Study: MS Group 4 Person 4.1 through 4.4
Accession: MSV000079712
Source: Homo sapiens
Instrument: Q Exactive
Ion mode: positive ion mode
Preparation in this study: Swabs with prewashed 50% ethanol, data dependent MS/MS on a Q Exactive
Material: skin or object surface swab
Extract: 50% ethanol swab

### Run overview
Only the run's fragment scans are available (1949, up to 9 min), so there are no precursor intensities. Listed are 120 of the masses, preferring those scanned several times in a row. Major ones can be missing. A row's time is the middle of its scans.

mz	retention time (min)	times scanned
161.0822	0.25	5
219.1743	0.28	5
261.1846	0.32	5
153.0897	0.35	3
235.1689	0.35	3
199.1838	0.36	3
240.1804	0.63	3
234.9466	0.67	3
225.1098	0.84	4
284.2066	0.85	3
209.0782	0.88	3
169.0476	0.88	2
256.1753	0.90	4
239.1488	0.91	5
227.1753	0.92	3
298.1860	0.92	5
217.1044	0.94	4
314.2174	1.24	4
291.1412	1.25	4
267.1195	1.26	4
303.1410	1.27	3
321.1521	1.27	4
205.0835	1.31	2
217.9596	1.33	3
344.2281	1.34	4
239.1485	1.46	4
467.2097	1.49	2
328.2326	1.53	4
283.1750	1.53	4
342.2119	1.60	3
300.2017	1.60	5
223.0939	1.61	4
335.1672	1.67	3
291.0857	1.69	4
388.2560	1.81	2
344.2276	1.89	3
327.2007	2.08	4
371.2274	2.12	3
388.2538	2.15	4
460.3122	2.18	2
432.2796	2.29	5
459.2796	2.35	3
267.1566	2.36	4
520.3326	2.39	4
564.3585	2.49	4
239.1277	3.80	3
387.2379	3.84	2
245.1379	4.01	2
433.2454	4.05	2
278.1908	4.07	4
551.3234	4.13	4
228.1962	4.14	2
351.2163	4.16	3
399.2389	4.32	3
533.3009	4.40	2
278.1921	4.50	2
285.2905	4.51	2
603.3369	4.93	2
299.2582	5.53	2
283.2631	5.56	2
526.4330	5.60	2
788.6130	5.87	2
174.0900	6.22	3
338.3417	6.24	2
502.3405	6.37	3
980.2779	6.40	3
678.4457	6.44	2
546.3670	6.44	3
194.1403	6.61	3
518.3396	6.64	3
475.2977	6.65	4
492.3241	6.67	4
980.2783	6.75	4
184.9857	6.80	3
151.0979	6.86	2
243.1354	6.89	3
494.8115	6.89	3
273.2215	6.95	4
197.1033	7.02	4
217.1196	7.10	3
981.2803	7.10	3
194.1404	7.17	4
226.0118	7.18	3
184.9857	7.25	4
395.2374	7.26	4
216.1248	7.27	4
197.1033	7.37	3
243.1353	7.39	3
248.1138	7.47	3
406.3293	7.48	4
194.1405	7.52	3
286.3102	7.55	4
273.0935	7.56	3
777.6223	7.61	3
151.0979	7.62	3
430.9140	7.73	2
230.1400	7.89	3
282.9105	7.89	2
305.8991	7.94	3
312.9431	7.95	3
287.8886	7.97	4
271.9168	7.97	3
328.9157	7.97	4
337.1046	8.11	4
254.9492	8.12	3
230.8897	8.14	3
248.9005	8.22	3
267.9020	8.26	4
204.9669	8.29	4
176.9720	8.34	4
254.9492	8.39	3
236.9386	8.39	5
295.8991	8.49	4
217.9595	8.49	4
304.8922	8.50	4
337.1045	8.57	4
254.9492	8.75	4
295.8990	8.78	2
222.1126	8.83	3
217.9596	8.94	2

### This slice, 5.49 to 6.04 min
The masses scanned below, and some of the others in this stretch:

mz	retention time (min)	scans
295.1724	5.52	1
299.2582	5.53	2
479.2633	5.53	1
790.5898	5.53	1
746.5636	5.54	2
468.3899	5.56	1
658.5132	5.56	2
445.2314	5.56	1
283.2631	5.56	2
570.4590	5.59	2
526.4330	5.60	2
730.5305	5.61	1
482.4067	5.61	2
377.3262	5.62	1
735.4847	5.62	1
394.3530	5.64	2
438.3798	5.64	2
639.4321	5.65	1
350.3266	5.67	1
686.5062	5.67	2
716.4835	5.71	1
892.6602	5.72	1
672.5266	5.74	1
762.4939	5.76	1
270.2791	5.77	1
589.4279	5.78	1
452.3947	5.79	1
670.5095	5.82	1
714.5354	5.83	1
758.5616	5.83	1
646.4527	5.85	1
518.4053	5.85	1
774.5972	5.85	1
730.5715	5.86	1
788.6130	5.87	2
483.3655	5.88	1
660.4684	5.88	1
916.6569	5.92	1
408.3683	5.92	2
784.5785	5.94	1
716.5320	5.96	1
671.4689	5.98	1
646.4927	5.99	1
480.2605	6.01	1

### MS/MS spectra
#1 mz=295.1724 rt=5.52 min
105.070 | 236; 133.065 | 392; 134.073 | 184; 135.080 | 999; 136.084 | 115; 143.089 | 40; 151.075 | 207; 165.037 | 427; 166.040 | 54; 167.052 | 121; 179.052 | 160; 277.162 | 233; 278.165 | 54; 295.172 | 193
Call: Best ion formula, uncertain: C17H27O2S+. (p = 0.79).
Peak assignments: 295.172 C17H27O2S+ (precursor) | 277.162 C17H25OS+ (H2O lost) | 179.052 C10H11OS+ | 167.052 C9H11OS+ | 165.037 C9H9OS+ | 151.075 C9H11O2+ | 143.089 C8H15S+ | 135.080 C9H11O+ | 134.073 C9H10O+• | 133.065 C9H9O+ | 105.070 C8H9+

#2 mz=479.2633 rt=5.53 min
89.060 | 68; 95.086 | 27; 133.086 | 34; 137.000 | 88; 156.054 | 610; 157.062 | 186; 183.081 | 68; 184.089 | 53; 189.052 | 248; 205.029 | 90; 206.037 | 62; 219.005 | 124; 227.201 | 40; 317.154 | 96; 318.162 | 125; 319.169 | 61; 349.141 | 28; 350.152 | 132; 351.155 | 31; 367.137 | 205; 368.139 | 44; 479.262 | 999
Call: Likely formula C25H44O3S2 ([M+Na]+, ion C25H44NaO3S2+). Another ion of the same compound would help confirm this. (p = 0.76).
Peak assignments: 479.262 C25H44NaO3S2+ (precursor) | 367.137 C17H28NaO3S2+ | 318.162 C17H27NaO2S+• | 317.154 C17H26NaO2S+ | 227.201 C14H27O2+ | 189.052 C9H10NaO3+ | 157.062 C9H10NaO+ | 95.086 C7H11+

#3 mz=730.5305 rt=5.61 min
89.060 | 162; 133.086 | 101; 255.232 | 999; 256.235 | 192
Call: [M+NH4]+ of C36H72O13; probably CCCCCCCCCCCCCC(=O)OCCOCCOCCOCCOCCOCCOCCOCCOCCOCCOCCO or a near isomer. (p = 0.74).
Peak assignments: 255.232 C16H31O2+ | 89.060 C4H9O2+

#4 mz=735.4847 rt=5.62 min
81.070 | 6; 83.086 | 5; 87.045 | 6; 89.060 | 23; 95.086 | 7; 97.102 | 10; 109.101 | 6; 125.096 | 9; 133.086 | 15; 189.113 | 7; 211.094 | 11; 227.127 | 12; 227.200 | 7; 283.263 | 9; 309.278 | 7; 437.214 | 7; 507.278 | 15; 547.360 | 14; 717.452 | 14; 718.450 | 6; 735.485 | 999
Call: Comes out with scan 3, and together they fit one molecule, C36H72O13, as [M+NH4]+ there and [M+Na]+ here. [M+Na]+ of C36H72O13; a weak lead is CCCCCCCCCCCCCC(=O)OCCOCCOCCOCCOCCOCCOCCOCCOCCOCCOCCO or something close to it. (p = 0.69). Class: Fatty Acyls. Another ion of the same compound would help confirm this.
Peak assignments: 735.485 C36H72NaO13+ (precursor) | 507.278 C22H44NaO11+ | 283.263 C18H35O2+ | 227.200 C14H27O2+ | 211.094 C9H16NaO4+ | 189.113 C9H17O4+ | 125.096 C8H13O+ | 109.101 C8H13+ | 97.102 C7H13+ | 95.086 C7H11+ | 89.060 C4H9O2+ | 87.045 C4H7O2+ | 83.086 C6H11+ | 81.070 C6H9+

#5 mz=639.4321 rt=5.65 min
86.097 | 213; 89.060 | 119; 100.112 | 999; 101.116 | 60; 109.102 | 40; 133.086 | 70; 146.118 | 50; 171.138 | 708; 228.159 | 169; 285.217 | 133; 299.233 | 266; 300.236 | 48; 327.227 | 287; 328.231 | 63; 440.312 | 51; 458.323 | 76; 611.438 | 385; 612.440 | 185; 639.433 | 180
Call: Likely formula C33H58N4O8 ([M+H]+, ion C33H59N4O8+). (p = 0.97). Class: Peptidomimetics.
Peak assignments: 639.433 C33H59N4O8+ (precursor) | 611.438 C32H59N4O7+ (CO lost) | 458.323 C23H44N3O6+ | 440.312 C23H42N3O5+ | 327.227 C17H31N2O4+ | 299.233 C16H31N2O3+ | 285.217 C15H29N2O3+ | 228.159 C12H22NO3+ | 171.138 C10H19O2+ | 146.118 C7H16NO2+ | 109.102 C8H13+ | 100.112 C6H14N+ | 86.097 C5H12N+
Candidates for C33H58N4O8 [M+H]+, with the chance of each: Sporidesmolide-I, CC(C)CC1N=C(O)C(C(C)C)N=C(O)C(C(C)C)OC(=O)C(CC(C)C)N(C)C(=O)C(C(C)C)N=C(O)C(C(C)C)OC1=O, p=22% | CC(C)CC1NC(=O)C(C(C)C)NC(=O)CC(C)COC(=O)C(CC(C)C)N(C)C(=O)C(C(C)C)NC(=O)C(C(C)C)OC1=O, p=20% | something else, p=58%

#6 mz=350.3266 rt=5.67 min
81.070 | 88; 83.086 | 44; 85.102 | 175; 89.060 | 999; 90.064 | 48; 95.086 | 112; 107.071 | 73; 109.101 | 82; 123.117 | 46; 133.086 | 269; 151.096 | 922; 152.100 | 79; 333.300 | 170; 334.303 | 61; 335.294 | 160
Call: Likely formula C19H40O4 ([M+NH4]+, ion C19H44NO4+). (p = 0.90). Class: Organooxygen compounds.
Peak assignments: 333.300 C19H41O4+ (NH3 lost) | 151.096 C6H15O4+ | 123.117 C9H15+ | 109.101 C8H13+ | 107.071 C4H11O3+ | 95.086 C7H11+ | 85.102 C6H13+ | 83.086 C6H11+ | 81.070 C6H9+
Candidates for C19H40O4 [M+NH4]+, with the chance of each: 2-[2-(2-tridecoxyethoxy)ethoxy]ethanol, CCCCCCCCCCCCCOCCOCCOCCO, p=50% | 2-[2-(2-tridecan-2-yloxyethoxy)ethoxy]ethanol, CCCCCCCCCCCC(C)OCCOCCOCCO, p=9% | something else, p=41%

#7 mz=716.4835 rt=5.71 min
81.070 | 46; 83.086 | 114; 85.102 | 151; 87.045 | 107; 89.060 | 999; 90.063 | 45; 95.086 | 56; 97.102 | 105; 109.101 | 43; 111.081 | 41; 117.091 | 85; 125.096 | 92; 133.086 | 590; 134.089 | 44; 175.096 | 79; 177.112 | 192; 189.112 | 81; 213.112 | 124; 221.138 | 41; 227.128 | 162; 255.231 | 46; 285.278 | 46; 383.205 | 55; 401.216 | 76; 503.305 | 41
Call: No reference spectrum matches. Candidate ion formulas, none certain: C38H71NO9P+, score 0.19. Fragments with one fitting formula: 97.102 C7H13+, 95.086 C7H11+, 89.060 C4H9O2+, 87.045 C4H7O2+, 85.102 C6H13+, 83.086 C6H11+. Possible markers: 89.060 (polyethylene glycol unit).

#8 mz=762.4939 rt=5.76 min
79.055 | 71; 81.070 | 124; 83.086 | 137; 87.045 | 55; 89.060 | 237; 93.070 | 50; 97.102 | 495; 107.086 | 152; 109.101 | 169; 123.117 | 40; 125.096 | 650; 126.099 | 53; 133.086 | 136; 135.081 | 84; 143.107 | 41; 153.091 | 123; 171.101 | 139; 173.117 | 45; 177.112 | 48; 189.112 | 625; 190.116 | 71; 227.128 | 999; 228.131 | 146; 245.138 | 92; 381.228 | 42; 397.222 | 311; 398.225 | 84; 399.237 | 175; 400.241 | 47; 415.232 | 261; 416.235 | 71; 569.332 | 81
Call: Likely formula C39H68O13 ([M+NH4]+, ion C39H72NO13+). (p = 0.71).
Peak assignments: 415.232 C21H35O8+ | 399.237 C21H35O7+ | 397.222 C21H33O7+ | 381.228 C21H33O6+ | 245.138 C12H21O5+ | 227.128 C12H19O4+ | 189.112 C9H17O4+ | 177.112 C8H17O4+ | 173.117 C9H17O3+ | 171.101 C9H15O3+ | 153.091 C9H13O2+ | 143.107 C8H15O2+ | 135.081 C9H11O+ | 125.096 C8H13O+ | 123.117 C9H15+ | 109.101 C8H13+ | 107.086 C8H11+ | 97.102 C7H13+ | 93.070 C7H9+ | 89.060 C4H9O2+ | 87.045 C4H7O2+ | 83.086 C6H11+ | 81.070 C6H9+ | 79.055 C6H7+

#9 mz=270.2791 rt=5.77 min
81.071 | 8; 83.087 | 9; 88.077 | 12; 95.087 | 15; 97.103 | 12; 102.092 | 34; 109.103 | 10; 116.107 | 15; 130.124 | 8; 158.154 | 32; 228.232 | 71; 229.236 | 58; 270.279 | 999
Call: Likely formula C17H35NO ([M+H]+, ion C17H36NO+). (p = 0.92).
Peak assignments: 270.279 C17H36NO+ (precursor) | 228.232 C14H30NO+ (C3H6 lost) | 158.154 C9H20NO+ | 130.124 C7H16NO+ | 116.107 C6H14NO+ | 102.092 C5H12NO+
Candidates for C17H35NO [M+H]+, with the chance of each: N-octylnonanamide, CCCCCCCCNC(=O)CCCCCCCC, p=11% | something else, p=89%

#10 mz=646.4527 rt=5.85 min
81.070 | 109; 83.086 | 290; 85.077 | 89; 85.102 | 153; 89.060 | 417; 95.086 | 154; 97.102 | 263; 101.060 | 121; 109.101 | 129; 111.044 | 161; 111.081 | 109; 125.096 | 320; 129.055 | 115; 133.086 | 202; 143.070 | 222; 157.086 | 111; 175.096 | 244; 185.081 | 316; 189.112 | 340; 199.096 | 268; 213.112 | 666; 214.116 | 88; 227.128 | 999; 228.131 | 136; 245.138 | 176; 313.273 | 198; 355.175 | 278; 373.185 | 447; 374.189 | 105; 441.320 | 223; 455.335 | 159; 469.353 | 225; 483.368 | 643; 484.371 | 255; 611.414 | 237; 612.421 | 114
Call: Best ion formula, uncertain: C34H64NO10+.
Peak assignments: 611.414 C34H59O9+ (H2O + NH3 lost) | 483.368 C28H51O6+ | 469.353 C27H49O6+ | 455.335 C26H47O6+ | 441.320 C25H45O6+ | 373.185 C18H29O8+ | 355.175 C18H27O7+ | 313.273 C19H37O3+ | 245.138 C12H21O5+ | 227.128 C12H19O4+ | 213.112 C11H17O4+ | 199.096 C10H15O4+ | 189.112 C9H17O4+ | 185.081 C9H13O4+ | 175.096 C8H15O4+ | 157.086 C8H13O3+ | 143.070 C7H11O3+ | 129.055 C6H9O3+ | 125.096 C8H13O+ | 111.081 C7H11O+ | 111.044 C6H7O2+ | 109.101 C8H13+ | 101.060 C5H9O2+ | 97.102 C7H13+ | 95.086 C7H11+ | 85.102 C6H13+ | 83.086 C6H11+ | 81.070 C6H9+

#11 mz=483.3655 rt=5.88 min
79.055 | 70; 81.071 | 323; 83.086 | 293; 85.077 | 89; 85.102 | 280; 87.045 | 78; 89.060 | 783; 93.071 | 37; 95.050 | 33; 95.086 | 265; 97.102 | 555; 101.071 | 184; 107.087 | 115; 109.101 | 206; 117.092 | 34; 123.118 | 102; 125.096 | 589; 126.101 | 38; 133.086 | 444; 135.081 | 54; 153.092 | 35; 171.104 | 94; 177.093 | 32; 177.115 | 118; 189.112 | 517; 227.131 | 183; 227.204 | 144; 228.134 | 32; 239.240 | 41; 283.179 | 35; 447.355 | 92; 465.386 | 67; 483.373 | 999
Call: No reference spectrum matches. Formula: undetermined. Fragments with one fitting formula: 135.081 C9H11O+, 109.101 C8H13+, 101.071 C4H9N2O+, 97.102 C7H13+, 95.086 C7H11+, 89.060 C4H9O2+, 85.102 C6H13+, 83.086 C6H11+, 81.071 C6H9+. Possible markers: 89.060 (polyethylene glycol unit).

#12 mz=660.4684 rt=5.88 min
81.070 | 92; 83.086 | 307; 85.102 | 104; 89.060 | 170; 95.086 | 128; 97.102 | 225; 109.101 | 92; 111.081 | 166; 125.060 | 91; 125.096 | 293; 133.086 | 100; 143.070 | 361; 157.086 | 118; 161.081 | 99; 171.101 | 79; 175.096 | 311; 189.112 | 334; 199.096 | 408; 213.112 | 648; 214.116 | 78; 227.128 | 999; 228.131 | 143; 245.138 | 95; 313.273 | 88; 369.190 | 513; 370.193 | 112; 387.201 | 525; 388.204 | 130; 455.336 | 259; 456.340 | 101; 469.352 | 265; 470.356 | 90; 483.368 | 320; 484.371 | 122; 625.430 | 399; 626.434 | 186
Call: Best ion formula, uncertain: C35H66NO10+.
Peak assignments: 625.430 C35H61O9+ (H2O + NH3 lost) | 483.368 C28H51O6+ | 469.352 C27H49O6+ | 455.336 C26H47O6+ | 387.201 C19H31O8+ | 313.273 C19H37O3+ | 245.138 C12H21O5+ | 227.128 C12H19O4+ | 213.112 C11H17O4+ | 199.096 C10H15O4+ | 189.112 C9H17O4+ | 175.096 C8H15O4+ | 171.101 C9H15O3+ | 161.081 C7H13O4+ | 157.086 C8H13O3+ | 143.070 C7H11O3+ | 125.096 C8H13O+ | 125.060 C7H9O2+ | 111.081 C7H11O+ | 109.101 C8H13+ | 97.102 C7H13+ | 95.086 C7H11+ | 85.102 C6H13+ | 83.086 C6H11+ | 81.070 C6H9+

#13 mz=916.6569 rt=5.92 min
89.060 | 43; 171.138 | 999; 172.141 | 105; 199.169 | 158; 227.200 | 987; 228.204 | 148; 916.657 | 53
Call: Likely formula C46H90O16 ([M+NH4]+, ion C46H94NO16+). (p = 0.96).
Peak assignments: 916.657 C46H94NO16+ (precursor) | 227.200 C14H27O2+ | 199.169 C12H23O2+ | 171.138 C10H19O2+ | 89.060 C4H9O2+
Candidates for C46H90O16 [M+NH4]+, with the chance of each: CCCCCCCCCCCC(=O)OCCOCCOCCOCCOCCOCCOCCOCCOCCOCCOCCOCCOCCOC(=O)CCCCCCC (in silico), p=22% | something else, p=78%

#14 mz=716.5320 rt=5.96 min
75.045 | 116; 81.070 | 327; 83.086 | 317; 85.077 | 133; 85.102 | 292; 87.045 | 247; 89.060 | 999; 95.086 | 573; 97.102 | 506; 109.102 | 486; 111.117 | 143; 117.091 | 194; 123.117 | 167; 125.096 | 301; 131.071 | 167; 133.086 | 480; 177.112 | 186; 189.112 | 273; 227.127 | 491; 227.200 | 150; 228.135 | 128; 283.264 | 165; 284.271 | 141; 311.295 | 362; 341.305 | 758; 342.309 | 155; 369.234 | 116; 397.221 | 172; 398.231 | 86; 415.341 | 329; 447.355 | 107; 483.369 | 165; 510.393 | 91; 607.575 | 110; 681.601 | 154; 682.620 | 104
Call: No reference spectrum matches. Candidate ion formulas, none certain: C39H74NO10+, score 0.58. Assuming C39H74NO10+: assigned product ions: 483.369 C28H51O6+, 415.341 C24H47O5+, 341.305 C21H41O3+, 311.295 C20H39O2+, 283.264 C18H35O2+, 227.200 C14H27O2+, 227.127 C12H19O4+, 189.112 C9H17O4+, 131.071 C6H11O3+, 125.096 C8H13O+, 123.117 C9H15+, 117.091 C6H13O2+, 111.117 C8H15+, 109.102 C8H13+, 97.102 C7H13+, 95.086 C7H11+, 87.045 C4H7O2+, 85.102 C6H13+, 83.086 C6H11+, 81.070 C6H9+.

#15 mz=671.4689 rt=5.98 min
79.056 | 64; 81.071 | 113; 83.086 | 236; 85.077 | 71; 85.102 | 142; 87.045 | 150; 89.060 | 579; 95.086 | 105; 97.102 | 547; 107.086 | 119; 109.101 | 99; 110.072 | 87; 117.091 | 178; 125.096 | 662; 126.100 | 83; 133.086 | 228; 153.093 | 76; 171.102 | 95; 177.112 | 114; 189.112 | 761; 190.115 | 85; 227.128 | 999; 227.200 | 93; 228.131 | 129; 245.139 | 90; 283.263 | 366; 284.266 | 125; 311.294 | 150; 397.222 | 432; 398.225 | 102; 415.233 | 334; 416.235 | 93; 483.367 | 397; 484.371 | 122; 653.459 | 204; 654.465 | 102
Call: Best ion formula, uncertain: C37H67O10+.
Peak assignments: 483.367 C28H51O6+ | 415.233 C21H35O8+ | 397.222 C21H33O7+ | 311.294 C20H39O2+ | 283.263 C18H35O2+ | 245.139 C12H21O5+ | 227.200 C14H27O2+ | 227.128 C12H19O4+ | 189.112 C9H17O4+ | 171.102 C9H15O3+ | 125.096 C8H13O+ | 117.091 C6H13O2+ | 109.101 C8H13+ | 107.086 C8H11+ | 97.102 C7H13+ | 95.086 C7H11+ | 87.045 C4H7O2+ | 85.102 C6H13+ | 83.086 C6H11+ | 81.071 C6H9+

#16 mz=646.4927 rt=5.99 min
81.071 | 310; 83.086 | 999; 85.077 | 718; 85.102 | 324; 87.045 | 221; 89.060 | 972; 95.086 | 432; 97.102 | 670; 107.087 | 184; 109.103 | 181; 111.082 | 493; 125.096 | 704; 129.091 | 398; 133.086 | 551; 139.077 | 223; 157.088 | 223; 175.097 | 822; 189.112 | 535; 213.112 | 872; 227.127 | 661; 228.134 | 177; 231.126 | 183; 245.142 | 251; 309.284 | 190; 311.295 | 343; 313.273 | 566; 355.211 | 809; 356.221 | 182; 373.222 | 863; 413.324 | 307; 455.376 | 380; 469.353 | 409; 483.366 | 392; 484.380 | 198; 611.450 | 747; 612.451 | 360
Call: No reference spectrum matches. Candidate ion formulas, none certain: C35H68NO9+, score 0.16. Fragments with one fitting formula: 97.102 C7H13+, 95.086 C7H11+, 89.060 C4H9O2+, 85.102 C6H13+, 85.077 C4H9N2+, 83.086 C6H11+, 81.071 C6H9+. Possible markers: 89.060 (polyethylene glycol unit).

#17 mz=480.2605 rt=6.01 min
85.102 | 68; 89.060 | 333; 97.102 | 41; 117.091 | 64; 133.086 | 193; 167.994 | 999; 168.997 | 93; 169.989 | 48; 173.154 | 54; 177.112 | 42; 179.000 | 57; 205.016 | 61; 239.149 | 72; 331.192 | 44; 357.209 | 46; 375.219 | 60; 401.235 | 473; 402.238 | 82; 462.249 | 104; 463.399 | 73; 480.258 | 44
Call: Best ion formula, uncertain: C25H38NO8+. (p = 0.57).
Peak assignments: 480.258 C25H38NO8+ (precursor) | 462.249 C25H36NO7+ (H2O lost) | 401.235 C24H33O5+ (CH5NO3 lost) | 375.219 C22H31O5+ | 357.209 C22H29O4+ | 331.192 C20H27O4+ | 239.149 C10H23O6+ | 177.112 C8H17O4+ | 173.154 C10H21O2+ | 117.091 C6H13O2+ | 97.102 C7H13+ | 89.060 C4H9O2+ | 85.102 C6H13+

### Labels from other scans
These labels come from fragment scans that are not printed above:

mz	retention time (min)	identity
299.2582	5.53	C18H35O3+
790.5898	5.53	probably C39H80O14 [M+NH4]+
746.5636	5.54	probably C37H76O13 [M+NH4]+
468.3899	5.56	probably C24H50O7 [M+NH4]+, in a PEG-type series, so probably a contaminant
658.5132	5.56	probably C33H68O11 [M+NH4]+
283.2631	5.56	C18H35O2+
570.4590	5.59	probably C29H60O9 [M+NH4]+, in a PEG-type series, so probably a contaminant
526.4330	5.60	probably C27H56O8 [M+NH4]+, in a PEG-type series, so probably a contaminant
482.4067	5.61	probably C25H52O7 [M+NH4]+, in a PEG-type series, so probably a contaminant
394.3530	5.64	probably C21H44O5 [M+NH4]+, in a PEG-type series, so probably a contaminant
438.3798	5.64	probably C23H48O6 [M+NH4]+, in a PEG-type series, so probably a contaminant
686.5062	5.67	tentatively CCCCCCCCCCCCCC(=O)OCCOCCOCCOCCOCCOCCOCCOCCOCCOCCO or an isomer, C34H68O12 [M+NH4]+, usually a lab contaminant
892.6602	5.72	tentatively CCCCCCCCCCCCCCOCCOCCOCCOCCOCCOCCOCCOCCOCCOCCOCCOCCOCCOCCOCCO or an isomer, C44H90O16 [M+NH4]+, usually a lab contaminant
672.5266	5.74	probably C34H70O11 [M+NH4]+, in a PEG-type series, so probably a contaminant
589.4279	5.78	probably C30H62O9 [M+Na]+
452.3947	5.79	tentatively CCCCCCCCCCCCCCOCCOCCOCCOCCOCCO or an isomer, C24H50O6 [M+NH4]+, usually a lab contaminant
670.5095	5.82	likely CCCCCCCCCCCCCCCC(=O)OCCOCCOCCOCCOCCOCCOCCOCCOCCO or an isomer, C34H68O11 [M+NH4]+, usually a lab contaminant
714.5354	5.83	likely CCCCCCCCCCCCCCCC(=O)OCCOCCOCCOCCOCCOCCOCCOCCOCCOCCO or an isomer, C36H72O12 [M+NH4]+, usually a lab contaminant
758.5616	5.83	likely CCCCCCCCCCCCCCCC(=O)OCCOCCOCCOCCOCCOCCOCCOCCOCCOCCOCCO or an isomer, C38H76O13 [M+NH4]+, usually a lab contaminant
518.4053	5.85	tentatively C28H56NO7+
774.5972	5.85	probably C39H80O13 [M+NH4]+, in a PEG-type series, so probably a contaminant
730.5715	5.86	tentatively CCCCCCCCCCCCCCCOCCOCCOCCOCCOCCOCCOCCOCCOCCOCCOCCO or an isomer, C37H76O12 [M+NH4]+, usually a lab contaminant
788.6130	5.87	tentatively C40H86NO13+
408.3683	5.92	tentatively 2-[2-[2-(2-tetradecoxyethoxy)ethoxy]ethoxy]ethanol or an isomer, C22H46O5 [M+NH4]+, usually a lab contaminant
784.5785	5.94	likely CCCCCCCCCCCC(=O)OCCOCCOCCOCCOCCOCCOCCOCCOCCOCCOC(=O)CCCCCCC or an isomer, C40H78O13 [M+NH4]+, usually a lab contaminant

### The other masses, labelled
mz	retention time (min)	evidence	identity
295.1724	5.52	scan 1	tentatively C17H27O2S+
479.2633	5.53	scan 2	probably C25H44O3S2 [M+Na]+
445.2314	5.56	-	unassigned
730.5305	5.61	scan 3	likely CCCCCCCCCCCCCC(=O)OCCOCCOCCOCCOCCOCCOCCOCCOCCOCCOCCO or an isomer, C36H72O13 [M+NH4]+, usually a lab contaminant
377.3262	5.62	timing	probably [M+H]+ of the molecule that gives 394.3530 (C21H44O5), in a PEG-type series, so probably a contaminant
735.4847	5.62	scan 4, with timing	probably [M+Na]+ of the molecule that gives 730.5305 (C36H72O13), usually a lab contaminant
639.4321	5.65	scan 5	probably C33H58N4O8 [M+H]+
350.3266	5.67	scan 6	probably C19H40O4 [M+NH4]+, in a PEG-type series, so probably a contaminant
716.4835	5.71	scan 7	unassigned
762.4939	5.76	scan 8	probably C39H68O13 [M+NH4]+
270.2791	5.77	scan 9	probably C17H35NO [M+H]+
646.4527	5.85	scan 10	tentatively C34H64NO10+
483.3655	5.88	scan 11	unassigned
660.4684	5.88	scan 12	tentatively C35H66NO10+
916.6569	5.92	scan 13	probably C46H90O16 [M+NH4]+, in a PEG-type series, so probably a contaminant
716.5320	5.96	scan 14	unassigned
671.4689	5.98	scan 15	tentatively C37H67O10+
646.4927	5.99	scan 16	unassigned
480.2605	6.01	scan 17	tentatively C25H38NO8+

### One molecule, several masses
- At 5.61 min, 2 masses probably come from one molecule, likely CCCCCCCCCCCCCC(=O)OCCOCCOCCOCCOCCOCCOCCOCCOCCOCCOCCO or an isomer (C36H72O13), usually a lab contaminant: 730.5305 [M+NH4]+ and 735.4847 [M+Na]+.
- At 5.64 min, 2 masses probably come from one molecule, C21H44O5, in a PEG-type series, so probably a contaminant: 394.3530 [M+NH4]+ and 377.3262 [M+H]+.